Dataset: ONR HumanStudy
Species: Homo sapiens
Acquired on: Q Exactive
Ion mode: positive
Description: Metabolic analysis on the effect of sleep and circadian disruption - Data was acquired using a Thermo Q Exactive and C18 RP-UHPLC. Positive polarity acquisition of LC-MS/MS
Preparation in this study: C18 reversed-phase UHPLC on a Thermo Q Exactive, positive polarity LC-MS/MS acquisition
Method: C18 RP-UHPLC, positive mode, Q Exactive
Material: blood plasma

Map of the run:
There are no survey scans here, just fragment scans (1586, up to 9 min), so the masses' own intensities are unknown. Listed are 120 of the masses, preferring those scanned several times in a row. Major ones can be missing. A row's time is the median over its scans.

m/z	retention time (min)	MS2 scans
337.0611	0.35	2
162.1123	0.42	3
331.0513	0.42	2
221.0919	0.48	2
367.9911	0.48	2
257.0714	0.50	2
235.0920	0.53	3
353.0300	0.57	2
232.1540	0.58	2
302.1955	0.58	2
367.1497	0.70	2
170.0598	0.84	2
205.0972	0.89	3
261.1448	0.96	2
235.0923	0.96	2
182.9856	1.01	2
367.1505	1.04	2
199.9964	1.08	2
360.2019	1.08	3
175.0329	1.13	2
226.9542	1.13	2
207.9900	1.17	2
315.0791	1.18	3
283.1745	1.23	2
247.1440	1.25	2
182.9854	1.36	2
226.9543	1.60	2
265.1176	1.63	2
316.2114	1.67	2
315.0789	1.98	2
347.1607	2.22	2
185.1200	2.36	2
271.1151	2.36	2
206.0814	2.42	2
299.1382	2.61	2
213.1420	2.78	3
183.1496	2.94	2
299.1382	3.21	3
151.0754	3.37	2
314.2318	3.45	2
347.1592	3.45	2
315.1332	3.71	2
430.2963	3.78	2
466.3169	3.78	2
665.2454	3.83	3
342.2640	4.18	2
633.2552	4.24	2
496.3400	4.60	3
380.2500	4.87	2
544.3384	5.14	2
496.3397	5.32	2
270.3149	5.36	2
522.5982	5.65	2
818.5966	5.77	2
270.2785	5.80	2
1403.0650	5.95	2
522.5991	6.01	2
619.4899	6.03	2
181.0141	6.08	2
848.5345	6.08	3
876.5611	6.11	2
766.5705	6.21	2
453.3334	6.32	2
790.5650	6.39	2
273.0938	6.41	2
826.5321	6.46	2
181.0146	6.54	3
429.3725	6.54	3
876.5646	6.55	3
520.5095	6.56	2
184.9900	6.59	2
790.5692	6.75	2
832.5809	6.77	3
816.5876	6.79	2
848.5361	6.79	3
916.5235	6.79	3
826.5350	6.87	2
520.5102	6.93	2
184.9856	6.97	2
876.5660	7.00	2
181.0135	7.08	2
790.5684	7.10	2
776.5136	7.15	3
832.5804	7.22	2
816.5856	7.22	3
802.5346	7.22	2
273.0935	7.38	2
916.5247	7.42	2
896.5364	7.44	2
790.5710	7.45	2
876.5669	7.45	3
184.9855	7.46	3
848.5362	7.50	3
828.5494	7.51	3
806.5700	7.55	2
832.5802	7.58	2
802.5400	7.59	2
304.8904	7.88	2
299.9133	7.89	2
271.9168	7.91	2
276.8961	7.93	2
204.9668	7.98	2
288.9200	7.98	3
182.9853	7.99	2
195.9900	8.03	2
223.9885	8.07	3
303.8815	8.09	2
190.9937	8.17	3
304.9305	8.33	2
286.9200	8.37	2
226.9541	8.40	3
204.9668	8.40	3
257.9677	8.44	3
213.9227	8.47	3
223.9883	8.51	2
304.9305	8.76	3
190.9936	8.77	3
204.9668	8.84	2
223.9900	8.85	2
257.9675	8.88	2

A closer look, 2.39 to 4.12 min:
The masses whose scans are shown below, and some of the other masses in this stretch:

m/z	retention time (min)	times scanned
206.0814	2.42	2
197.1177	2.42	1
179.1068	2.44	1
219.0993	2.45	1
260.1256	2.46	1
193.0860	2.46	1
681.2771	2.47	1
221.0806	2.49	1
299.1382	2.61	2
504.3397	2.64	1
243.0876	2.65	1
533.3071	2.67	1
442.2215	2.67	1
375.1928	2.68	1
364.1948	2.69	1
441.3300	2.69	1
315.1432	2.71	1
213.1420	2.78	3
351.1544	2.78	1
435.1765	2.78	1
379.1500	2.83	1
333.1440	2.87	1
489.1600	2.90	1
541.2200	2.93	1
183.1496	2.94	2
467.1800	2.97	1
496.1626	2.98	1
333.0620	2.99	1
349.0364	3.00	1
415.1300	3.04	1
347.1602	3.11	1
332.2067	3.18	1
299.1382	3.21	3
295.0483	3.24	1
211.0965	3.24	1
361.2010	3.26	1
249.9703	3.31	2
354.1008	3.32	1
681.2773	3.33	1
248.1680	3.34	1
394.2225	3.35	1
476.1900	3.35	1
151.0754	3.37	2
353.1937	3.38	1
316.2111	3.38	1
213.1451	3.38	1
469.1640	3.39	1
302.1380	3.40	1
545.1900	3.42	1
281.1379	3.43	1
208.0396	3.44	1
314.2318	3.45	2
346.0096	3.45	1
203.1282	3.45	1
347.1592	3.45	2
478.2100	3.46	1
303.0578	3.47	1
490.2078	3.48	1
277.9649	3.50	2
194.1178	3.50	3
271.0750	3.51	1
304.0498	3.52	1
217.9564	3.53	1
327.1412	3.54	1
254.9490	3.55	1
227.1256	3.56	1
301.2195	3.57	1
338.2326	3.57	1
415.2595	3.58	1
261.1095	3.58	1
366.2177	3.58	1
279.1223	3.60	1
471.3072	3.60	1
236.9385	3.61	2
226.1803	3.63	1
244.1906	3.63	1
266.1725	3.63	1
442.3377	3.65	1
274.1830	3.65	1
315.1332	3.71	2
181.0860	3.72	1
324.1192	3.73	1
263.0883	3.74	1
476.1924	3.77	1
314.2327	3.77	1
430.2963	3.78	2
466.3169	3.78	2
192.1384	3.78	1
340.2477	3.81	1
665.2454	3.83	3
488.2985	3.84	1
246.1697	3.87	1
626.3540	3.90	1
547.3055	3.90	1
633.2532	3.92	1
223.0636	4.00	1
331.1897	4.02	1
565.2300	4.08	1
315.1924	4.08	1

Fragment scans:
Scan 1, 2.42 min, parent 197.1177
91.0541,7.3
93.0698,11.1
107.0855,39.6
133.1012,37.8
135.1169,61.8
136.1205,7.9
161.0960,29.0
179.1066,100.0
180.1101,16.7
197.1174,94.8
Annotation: C11H16O3, seen as [M+H]+. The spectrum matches Loliolide, CC1(C)CC(O)CC2(C)OC(=O)C=C12 (MSI level 2). Class: Organoheterocyclic compounds > Benzofurans.
Annotated peaks: 91.0541 = C7H7+ loss of C4H10O3; 93.0698 = C7H9+ loss of C4H8O3; 107.0855 = C8H11+ loss of C3H6O3; 133.1012 = C10H13+ loss of CH2O2 + H2O; 135.1169 = C10H15+ loss of CH2O3; 161.0960 = C11H13O+ loss of 2 H2O; 179.1066 = C11H15O2+ loss of H2O; 197.1174 = C11H17O3+ (precursor)

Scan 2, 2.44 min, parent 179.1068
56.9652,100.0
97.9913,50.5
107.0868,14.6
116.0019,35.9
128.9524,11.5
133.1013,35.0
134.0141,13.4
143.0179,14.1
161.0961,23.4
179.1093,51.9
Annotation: Elutes with scan 1, and the two masses fit one molecule, C11H16O3, as [M+H]+ there and [M+H-H2O]+ here. Without that clue: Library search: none. No confident formula. Losses from the precursor: H2O to 161.0961, CH2O2 to 133.1013. By mass alone: 133.1013 C10H13+.

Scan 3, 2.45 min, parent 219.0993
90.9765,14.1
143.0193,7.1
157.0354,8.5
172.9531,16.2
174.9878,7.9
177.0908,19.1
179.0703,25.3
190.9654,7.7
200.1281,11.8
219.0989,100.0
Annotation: Appears at about the same time as scan 1, and together they fit one molecule, C11H16O3, as [M+H]+ there and [M+Na]+ here. That would make the ion C11H16NaO3+.

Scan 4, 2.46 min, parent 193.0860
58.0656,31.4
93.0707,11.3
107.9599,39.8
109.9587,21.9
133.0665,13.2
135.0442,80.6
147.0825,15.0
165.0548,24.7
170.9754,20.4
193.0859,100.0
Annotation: Ion formula C11H13O3+; adduct and structure open. Possibly formed in the source.

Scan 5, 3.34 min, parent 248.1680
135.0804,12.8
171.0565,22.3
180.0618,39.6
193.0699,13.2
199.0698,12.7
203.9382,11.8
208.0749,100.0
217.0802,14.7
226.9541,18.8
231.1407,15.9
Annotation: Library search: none. No confident formula. Losses from the precursor: NH3 to 231.1407.

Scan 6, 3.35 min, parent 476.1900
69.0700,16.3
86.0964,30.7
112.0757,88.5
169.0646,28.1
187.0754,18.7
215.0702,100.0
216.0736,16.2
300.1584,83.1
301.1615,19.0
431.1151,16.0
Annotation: Likely formula C24H29NO9 ([M+H]+, ion C24H30NO9+). (p = 0.82).
Annotated peaks: 69.0700 = C5H9+; 86.0964 = C5H12N+; 112.0757 = C6H10NO+; 169.0646 = C12H9O+; 187.0754 = C12H11O2+; 215.0702 = C13H11O3+; 300.1584 = C18H22NO3+ loss of C6H8O6

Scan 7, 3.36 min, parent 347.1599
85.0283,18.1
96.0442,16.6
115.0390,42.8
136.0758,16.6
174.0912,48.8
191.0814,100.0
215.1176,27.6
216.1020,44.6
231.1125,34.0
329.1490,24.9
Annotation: Best ion formula, uncertain: C18H23N2O5+. (p = 0.75).
Annotated peaks: 85.0283 = C4H5O2+; 96.0442 = C5H6NO+; 115.0390 = C5H7O3+; 136.0758 = C8H10NO+; 174.0912 = C11H12NO+ loss of C7H11NO4; 191.0814 = C10H11N2O2+ loss of C8H12O3; 215.1176 = C13H15N2O+ loss of C5H8O4; 216.1020 = C13H14NO2+ loss of C5H9NO3; 231.1125 = C13H15N2O2+ loss of C5H8O3; 329.1490 = C18H21N2O4+ loss of H2O

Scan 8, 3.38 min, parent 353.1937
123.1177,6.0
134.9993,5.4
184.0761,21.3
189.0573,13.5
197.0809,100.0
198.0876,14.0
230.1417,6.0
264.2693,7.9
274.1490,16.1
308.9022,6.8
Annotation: Best ion formula, uncertain: C19H29O6+. A better scan would help confirm this. (p = 0.60).
Annotated peaks: 123.1177 = C9H15+; 197.0809 = C10H13O4+ loss of C9H16O2; 198.0876 = C10H14O4+•

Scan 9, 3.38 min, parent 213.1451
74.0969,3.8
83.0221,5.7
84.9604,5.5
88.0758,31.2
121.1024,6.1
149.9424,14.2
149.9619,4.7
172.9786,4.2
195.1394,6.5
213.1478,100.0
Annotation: Best ion formula, uncertain: C10H22NaO3+. This ion alone may not settle the call.

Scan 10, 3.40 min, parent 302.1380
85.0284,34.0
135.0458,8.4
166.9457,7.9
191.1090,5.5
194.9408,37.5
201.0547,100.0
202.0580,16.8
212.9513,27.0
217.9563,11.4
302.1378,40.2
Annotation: Best ion formula, uncertain: C17H20NO4+. (p = 0.74). Likely class: Benzodioxoles.
Annotated peaks: 85.0284 = C4H5O2+; 201.0547 = C12H9O3+ loss of C5H11NO; 302.1378 = C17H20NO4+ (precursor)

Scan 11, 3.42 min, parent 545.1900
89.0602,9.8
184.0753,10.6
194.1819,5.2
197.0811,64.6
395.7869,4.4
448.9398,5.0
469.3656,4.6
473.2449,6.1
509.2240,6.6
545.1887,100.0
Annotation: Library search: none. Formula candidates: C28H30N2NaO8+ 0.11. By mass alone: 89.0602 C4H9O2+. Commonly read as 89.0602 (polyethylene glycol unit), though other structures fit.

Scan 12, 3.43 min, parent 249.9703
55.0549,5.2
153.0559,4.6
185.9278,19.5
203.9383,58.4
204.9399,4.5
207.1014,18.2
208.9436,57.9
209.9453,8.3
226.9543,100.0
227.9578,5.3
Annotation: Likely inorganic or metal-containing ion. (p = 0.80)

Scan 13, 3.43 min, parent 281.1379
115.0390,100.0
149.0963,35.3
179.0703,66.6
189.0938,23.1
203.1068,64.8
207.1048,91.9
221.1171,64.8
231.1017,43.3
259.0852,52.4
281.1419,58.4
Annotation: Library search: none. No confident formula. Losses from the precursor: C2H4O2 to 221.1171, C5H8O4 to 149.0963. By mass alone: 115.0390 C5H7O3+.

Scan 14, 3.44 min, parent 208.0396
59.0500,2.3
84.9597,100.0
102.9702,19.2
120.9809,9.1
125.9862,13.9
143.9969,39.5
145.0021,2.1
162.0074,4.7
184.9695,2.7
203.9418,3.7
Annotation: Probably not a sample metabolite as such: calcium adduct ion, CaC7H10N3O2+. (p = 0.80)

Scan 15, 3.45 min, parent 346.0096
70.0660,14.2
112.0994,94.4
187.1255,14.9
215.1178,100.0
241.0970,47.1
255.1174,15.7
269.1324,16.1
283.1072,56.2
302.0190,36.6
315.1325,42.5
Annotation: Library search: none. No confident formula. Losses from the precursor: CO2 to 302.0190. By mass alone: 70.0660 C4H8N+.

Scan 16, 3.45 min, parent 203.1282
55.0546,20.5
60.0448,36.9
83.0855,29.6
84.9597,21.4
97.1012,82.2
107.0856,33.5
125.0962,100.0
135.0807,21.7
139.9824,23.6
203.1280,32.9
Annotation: [M+H]+ of C10H18O4; a weak lead is Sebacic acid, O=C(O)CCCCCCCCC(=O)O or something close to it. (p = 0.65).
Annotated peaks: 55.0546 = C4H7+ loss of C6H12O4; 83.0855 = C6H11+ loss of C4H8O4; 97.1012 = C7H13+ loss of C3H6O4; 107.0856 = C8H11+; 125.0962 = C8H13O+ loss of C2H6O3; 135.0807 = C9H11O+; 203.1280 = C10H19O4+ (precursor)

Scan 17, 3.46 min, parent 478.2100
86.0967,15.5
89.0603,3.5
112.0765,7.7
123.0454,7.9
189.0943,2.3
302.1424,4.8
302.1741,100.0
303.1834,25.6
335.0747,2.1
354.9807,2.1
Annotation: Best ion formula, uncertain: C24H32NO9+. (p = 0.79).
Annotated peaks: 86.0967 = C5H12N+; 112.0765 = C6H10NO+; 302.1424 = C10H24NO9+ loss of C14H8; 302.1741 = C18H24NO3+ loss of C6H8O6; 303.1834 = C18H25NO3+•

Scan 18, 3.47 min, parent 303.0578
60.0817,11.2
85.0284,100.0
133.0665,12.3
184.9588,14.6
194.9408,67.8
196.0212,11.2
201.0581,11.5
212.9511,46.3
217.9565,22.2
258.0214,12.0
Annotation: Likely inorganic or metal-containing ion. A better scan would help confirm this. (p = 0.78)

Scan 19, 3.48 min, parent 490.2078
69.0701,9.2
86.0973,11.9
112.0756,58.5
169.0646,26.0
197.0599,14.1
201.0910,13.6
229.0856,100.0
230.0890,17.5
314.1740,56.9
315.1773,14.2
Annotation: Likely formula C25H31NO9 ([M+H]+, ion C25H32NO9+). (p = 0.89). Likely class: Organooxygen compounds.
Structure candidates for C25H31NO9 [M+H]+, most likely first: COc1cc(C=CC=CC=CC(=O)N2CCCCC2)ccc1OC1OC(C(=O)O)C(O)C(O)C1O (in silico): 0.15; none of these: 0.85
Annotated peaks: 69.0701 = C5H9+; 86.0973 = C5H12N+; 112.0756 = C6H10NO+; 169.0646 = C12H9O+; 197.0599 = C13H9O2+; 201.0910 = C13H13O2+; 229.0856 = C14H13O3+; 314.1740 = C19H24NO3+ loss of C6H8O6

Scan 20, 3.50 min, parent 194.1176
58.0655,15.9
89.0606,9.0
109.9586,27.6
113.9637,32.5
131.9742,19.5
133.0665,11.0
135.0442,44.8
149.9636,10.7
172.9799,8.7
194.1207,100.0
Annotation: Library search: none. No confident formula. Losses from the precursor: C3H9N to 135.0442. By mass alone: 89.0606 C4H9O2+, 58.0655 C3H8N+. Commonly read as 89.0606 (polyethylene glycol unit), though other structures fit.

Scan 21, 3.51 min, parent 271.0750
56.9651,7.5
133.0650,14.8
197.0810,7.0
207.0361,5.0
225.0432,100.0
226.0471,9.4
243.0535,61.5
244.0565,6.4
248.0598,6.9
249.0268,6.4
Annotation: Likely siloxane background ion. (p = 0.95)

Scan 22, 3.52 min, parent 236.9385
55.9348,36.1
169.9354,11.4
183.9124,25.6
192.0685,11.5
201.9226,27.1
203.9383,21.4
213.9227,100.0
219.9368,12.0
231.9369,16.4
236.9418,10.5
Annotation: Likely inorganic or metal-containing ion. (p = 0.80)

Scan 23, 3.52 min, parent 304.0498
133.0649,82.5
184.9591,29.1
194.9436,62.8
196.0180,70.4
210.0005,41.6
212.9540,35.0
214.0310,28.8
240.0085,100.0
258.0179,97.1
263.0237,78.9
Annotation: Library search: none. No confident formula.

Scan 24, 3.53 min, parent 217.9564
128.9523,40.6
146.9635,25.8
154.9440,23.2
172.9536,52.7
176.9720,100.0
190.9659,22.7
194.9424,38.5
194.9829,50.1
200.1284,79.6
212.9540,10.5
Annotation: Likely inorganic or metal-containing ion. (p = 0.80)

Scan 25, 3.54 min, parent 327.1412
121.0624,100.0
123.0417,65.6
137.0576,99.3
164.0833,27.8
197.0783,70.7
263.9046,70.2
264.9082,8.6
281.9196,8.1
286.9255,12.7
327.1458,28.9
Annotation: Best ion formula, uncertain: C14H24NaO7+. (p = 0.57).
Annotated peaks: 121.0624 = C6H10NaO+; 123.0417 = C5H8NaO2+; 137.0576 = C6H10NaO2+ loss of C8H14O5; 164.0833 = C10H12O2+•; 197.0783 = C8H14NaO4+ loss of C6H10O3

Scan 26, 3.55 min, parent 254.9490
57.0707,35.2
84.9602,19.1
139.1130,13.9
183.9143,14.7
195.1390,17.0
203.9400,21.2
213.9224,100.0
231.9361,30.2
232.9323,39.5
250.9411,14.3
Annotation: Probably not a sample metabolite as such: iron adduct ion, FeC4H9NO6S+. A better scan would help confirm this. (p = 0.73)

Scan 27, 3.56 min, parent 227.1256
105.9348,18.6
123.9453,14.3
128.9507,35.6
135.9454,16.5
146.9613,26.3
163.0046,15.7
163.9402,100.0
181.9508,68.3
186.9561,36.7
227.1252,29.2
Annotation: Likely inorganic or metal-containing ion. (p = 0.80)

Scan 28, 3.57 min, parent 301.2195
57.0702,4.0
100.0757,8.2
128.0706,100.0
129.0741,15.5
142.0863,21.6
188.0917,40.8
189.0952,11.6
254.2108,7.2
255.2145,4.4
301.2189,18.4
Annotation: Likely formula C16H29NO4 ([M+H]+, ion C16H30NO4+). (p = 0.83) Likely class: Carboxylic acids and derivatives. The selected precursor is its M+1 isotope peak.

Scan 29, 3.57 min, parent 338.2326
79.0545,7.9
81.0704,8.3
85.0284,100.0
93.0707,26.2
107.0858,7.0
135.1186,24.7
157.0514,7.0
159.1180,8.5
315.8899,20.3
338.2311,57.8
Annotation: Ion formula C19H32NO4+; adduct and structure open. (p = 1.00).
Annotated peaks: 79.0545 = C6H7+; 81.0704 = C6H9+; 85.0284 = C4H5O2+; 93.0707 = C7H9+; 107.0858 = C8H11+; 159.1180 = C12H15+ loss of C7H17NO4; 338.2311 = C19H32NO4+ (precursor)

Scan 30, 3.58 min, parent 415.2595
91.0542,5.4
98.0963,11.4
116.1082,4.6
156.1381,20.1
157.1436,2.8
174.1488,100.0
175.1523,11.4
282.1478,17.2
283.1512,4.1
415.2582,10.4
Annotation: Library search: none. No confident formula. By mass alone: 98.0963 C6H12N+, 91.0542 C7H7+.

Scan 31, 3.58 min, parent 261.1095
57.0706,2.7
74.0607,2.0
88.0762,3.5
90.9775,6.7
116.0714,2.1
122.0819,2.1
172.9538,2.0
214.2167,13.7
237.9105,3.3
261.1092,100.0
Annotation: Likely inorganic or metal-containing ion. A better scan would help confirm this. (p = 0.78)

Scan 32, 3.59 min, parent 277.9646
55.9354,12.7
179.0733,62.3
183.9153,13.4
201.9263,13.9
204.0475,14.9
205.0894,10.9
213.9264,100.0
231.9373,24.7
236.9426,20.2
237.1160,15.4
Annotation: Likely inorganic or metal-containing ion. (p = 0.80)

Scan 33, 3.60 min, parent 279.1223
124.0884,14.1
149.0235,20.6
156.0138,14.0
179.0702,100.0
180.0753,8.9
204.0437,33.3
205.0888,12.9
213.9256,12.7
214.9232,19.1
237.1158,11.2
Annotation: Likely formula C15H18O5 ([M+H]+, ion C15H19O5+). (p = 0.78).
Annotated peaks: 149.0235 = C8H5O3+ loss of C7H14O2; 179.0702 = C10H11O3+ loss of C5H8O2

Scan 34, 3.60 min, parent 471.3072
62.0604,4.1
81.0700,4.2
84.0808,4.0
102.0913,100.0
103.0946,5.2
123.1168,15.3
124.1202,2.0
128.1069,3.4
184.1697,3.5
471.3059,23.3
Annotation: Best ion formula, uncertain: C24H43N2O7+. (p = 0.80).
Annotated peaks: 62.0604 = C2H8NO+; 81.0700 = C6H9+; 102.0913 = C5H12NO+; 123.1168 = C9H15+; 471.3059 = C24H43N2O7+ (precursor)

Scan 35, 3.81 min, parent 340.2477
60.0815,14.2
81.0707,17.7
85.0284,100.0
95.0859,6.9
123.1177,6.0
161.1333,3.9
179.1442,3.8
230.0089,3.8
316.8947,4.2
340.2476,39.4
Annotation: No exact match. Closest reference: CAR 18:2 ([M+H]+ 424.3421), shifted by -84.0939 (-C6H12). Ion C19H34NO4+, neutral C19H33NO4. Most simply C6H12 fewer (shorter chain), position undetermined. The scaffold is a hypothesis.
Annotated peaks: 60.0815 = C3H10N+; 81.0707 = C6H9+; 85.0284 = C4H5O2+; 95.0859 = C7H11+; 123.1177 = C9H15+; 161.1333 = C12H17+ loss of C7H17NO4; 179.1442 = C12H19O+ loss of C7H15NO3; 340.2476 = C19H34NO4+ (precursor)

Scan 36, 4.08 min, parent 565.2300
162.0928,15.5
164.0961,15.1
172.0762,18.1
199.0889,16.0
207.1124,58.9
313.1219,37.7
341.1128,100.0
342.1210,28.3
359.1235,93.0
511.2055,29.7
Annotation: Formula only (level 4): C32H31F3N2O4, [M+H]+.
Annotated peaks: 162.0928 = C7H13FNO2+; 511.2055 = C30H30F3O4+ loss of C2H2N2

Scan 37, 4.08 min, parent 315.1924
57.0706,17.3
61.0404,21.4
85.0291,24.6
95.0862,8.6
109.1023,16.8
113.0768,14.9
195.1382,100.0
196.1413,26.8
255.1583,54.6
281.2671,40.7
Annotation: Ion formula C18H28NaO3+; adduct and structure open. This ion alone may not settle the call. (p = 0.95).
Annotated peaks: 57.0706 = C4H9+; 85.0291 = C4H5O2+; 95.0862 = C7H11+; 109.1023 = C8H13+; 195.1382 = C12H19O2+ loss of C6H9NaO

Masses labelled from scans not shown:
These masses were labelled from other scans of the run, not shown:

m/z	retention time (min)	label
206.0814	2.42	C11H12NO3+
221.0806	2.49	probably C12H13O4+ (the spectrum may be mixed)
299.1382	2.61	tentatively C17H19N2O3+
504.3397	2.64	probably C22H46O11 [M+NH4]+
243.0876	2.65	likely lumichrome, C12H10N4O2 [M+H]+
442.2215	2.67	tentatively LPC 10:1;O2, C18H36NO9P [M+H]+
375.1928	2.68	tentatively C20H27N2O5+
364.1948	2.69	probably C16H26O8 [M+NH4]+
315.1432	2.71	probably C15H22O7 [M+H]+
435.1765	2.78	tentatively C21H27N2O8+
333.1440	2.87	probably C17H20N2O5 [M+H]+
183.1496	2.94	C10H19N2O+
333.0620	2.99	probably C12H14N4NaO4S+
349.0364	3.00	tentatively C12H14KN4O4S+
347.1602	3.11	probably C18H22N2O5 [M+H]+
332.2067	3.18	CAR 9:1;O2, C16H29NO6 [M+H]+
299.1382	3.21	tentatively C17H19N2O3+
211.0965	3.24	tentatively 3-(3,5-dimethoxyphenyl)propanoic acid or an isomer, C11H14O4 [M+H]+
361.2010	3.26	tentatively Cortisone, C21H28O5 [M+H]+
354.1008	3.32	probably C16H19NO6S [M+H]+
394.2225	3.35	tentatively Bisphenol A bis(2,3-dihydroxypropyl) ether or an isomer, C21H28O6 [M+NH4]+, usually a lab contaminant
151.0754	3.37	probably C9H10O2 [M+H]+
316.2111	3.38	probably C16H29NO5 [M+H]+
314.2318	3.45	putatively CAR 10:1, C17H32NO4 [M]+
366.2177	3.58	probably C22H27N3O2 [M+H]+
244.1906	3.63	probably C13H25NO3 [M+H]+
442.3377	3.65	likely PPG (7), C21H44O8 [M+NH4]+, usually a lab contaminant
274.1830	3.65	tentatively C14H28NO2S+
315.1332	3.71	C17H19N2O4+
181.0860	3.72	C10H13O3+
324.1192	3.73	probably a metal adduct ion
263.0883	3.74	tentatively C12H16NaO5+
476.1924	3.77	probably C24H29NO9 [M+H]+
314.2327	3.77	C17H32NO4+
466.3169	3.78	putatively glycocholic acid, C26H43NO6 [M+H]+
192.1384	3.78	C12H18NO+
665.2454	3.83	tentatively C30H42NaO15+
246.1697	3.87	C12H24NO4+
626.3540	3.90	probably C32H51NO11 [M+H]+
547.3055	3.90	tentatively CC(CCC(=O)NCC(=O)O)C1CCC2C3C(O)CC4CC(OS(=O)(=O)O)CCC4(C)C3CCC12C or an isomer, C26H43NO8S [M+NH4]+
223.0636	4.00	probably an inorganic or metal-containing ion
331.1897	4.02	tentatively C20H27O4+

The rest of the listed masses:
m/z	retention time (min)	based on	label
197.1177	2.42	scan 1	putatively Loliolide, C11H16O3 [M+H]+
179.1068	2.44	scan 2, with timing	probably [M+H-H2O]+ of the molecule that gives 197.1177 (putatively Loliolide)
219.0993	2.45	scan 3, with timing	probably [M+Na]+ of the molecule that gives 197.1177 (putatively Loliolide)
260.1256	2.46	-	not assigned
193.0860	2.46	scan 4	probably C11H13O3+
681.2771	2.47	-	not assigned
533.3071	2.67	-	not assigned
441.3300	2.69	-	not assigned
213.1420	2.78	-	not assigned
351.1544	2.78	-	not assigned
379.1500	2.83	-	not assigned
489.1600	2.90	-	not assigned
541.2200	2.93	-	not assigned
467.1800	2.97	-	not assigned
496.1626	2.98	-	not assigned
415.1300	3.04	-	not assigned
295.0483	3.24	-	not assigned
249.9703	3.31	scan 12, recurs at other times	probably an inorganic or metal-containing ion (perhaps background, or a peak's tail)
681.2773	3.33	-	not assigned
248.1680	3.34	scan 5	not assigned
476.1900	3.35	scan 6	probably C24H29NO9 [M+H]+
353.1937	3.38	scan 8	tentatively C19H29O6+
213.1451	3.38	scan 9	tentatively C10H22NaO3+
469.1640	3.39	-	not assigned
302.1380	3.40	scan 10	tentatively C17H20NO4+
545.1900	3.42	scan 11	not assigned
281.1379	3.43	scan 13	not assigned
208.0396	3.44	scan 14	probably a calcium adduct ion
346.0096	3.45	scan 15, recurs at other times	not assigned (perhaps background, or a peak's tail)
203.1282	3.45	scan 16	tentatively Sebacic acid or an isomer, C10H18O4 [M+H]+
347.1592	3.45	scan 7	tentatively C18H23N2O5+
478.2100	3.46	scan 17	tentatively C24H32NO9+
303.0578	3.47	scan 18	probably an inorganic or metal-containing ion
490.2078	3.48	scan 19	probably C25H31NO9 [M+H]+
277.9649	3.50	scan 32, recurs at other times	probably an inorganic or metal-containing ion (perhaps background, or a peak's tail)
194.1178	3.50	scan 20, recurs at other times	not assigned (perhaps background, or a peak's tail)
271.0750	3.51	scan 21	probably a siloxane background ion
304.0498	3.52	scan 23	not assigned
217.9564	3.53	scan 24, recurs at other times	probably an inorganic or metal-containing ion (perhaps background, or a peak's tail)
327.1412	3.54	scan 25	tentatively C14H24NaO7+
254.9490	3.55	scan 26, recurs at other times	probably an iron adduct ion (perhaps background, or a peak's tail)
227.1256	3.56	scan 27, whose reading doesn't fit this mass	not assigned
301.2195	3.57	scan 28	perhaps an isotope peak of C16H30NO4+
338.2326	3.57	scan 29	C19H32NO4+
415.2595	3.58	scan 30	not assigned
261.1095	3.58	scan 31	probably an inorganic or metal-containing ion
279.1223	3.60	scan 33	probably C15H18O5 [M+H]+
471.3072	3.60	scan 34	tentatively C24H43N2O7+
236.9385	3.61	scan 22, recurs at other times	probably an inorganic or metal-containing ion (perhaps background, or a peak's tail)
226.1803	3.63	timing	probably [M+H-H2O]+ of the molecule that gives 244.1906 (C13H25NO3)
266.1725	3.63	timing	probably [M+Na]+ of the molecule that gives 244.1906 (C13H25NO3)
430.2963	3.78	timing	probably [M+H-2H2O]+ of the molecule that gives 466.3169 (putatively glycocholic acid)
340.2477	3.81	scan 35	probably C19H33NO4 [M+H]+
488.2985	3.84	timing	probably [M+Na]+ of the molecule that gives 466.3169 (putatively glycocholic acid)
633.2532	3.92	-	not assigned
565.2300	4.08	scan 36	probably C32H31F3N2O4 [M+H]+
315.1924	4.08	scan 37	probably C18H28NaO3+

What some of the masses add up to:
- At 2.42 min, 3 masses probably come from one molecule, putatively Loliolide (C11H16O3): 197.1177 [M+H]+, 219.0993 [M+Na]+ and 179.1068 [M+H-H2O]+.
- At 3.63 min, 3 masses probably come from one molecule, C13H25NO3: 244.1906 [M+H]+, 266.1725 [M+Na]+ and 226.1803 [M+H-H2O]+.
- At 3.78 min, 3 masses probably come from one molecule, putatively glycocholic acid (C26H43NO6): 466.3169 [M+H]+, 488.2985 [M+Na]+ and 430.2963 [M+H-2H2O]+.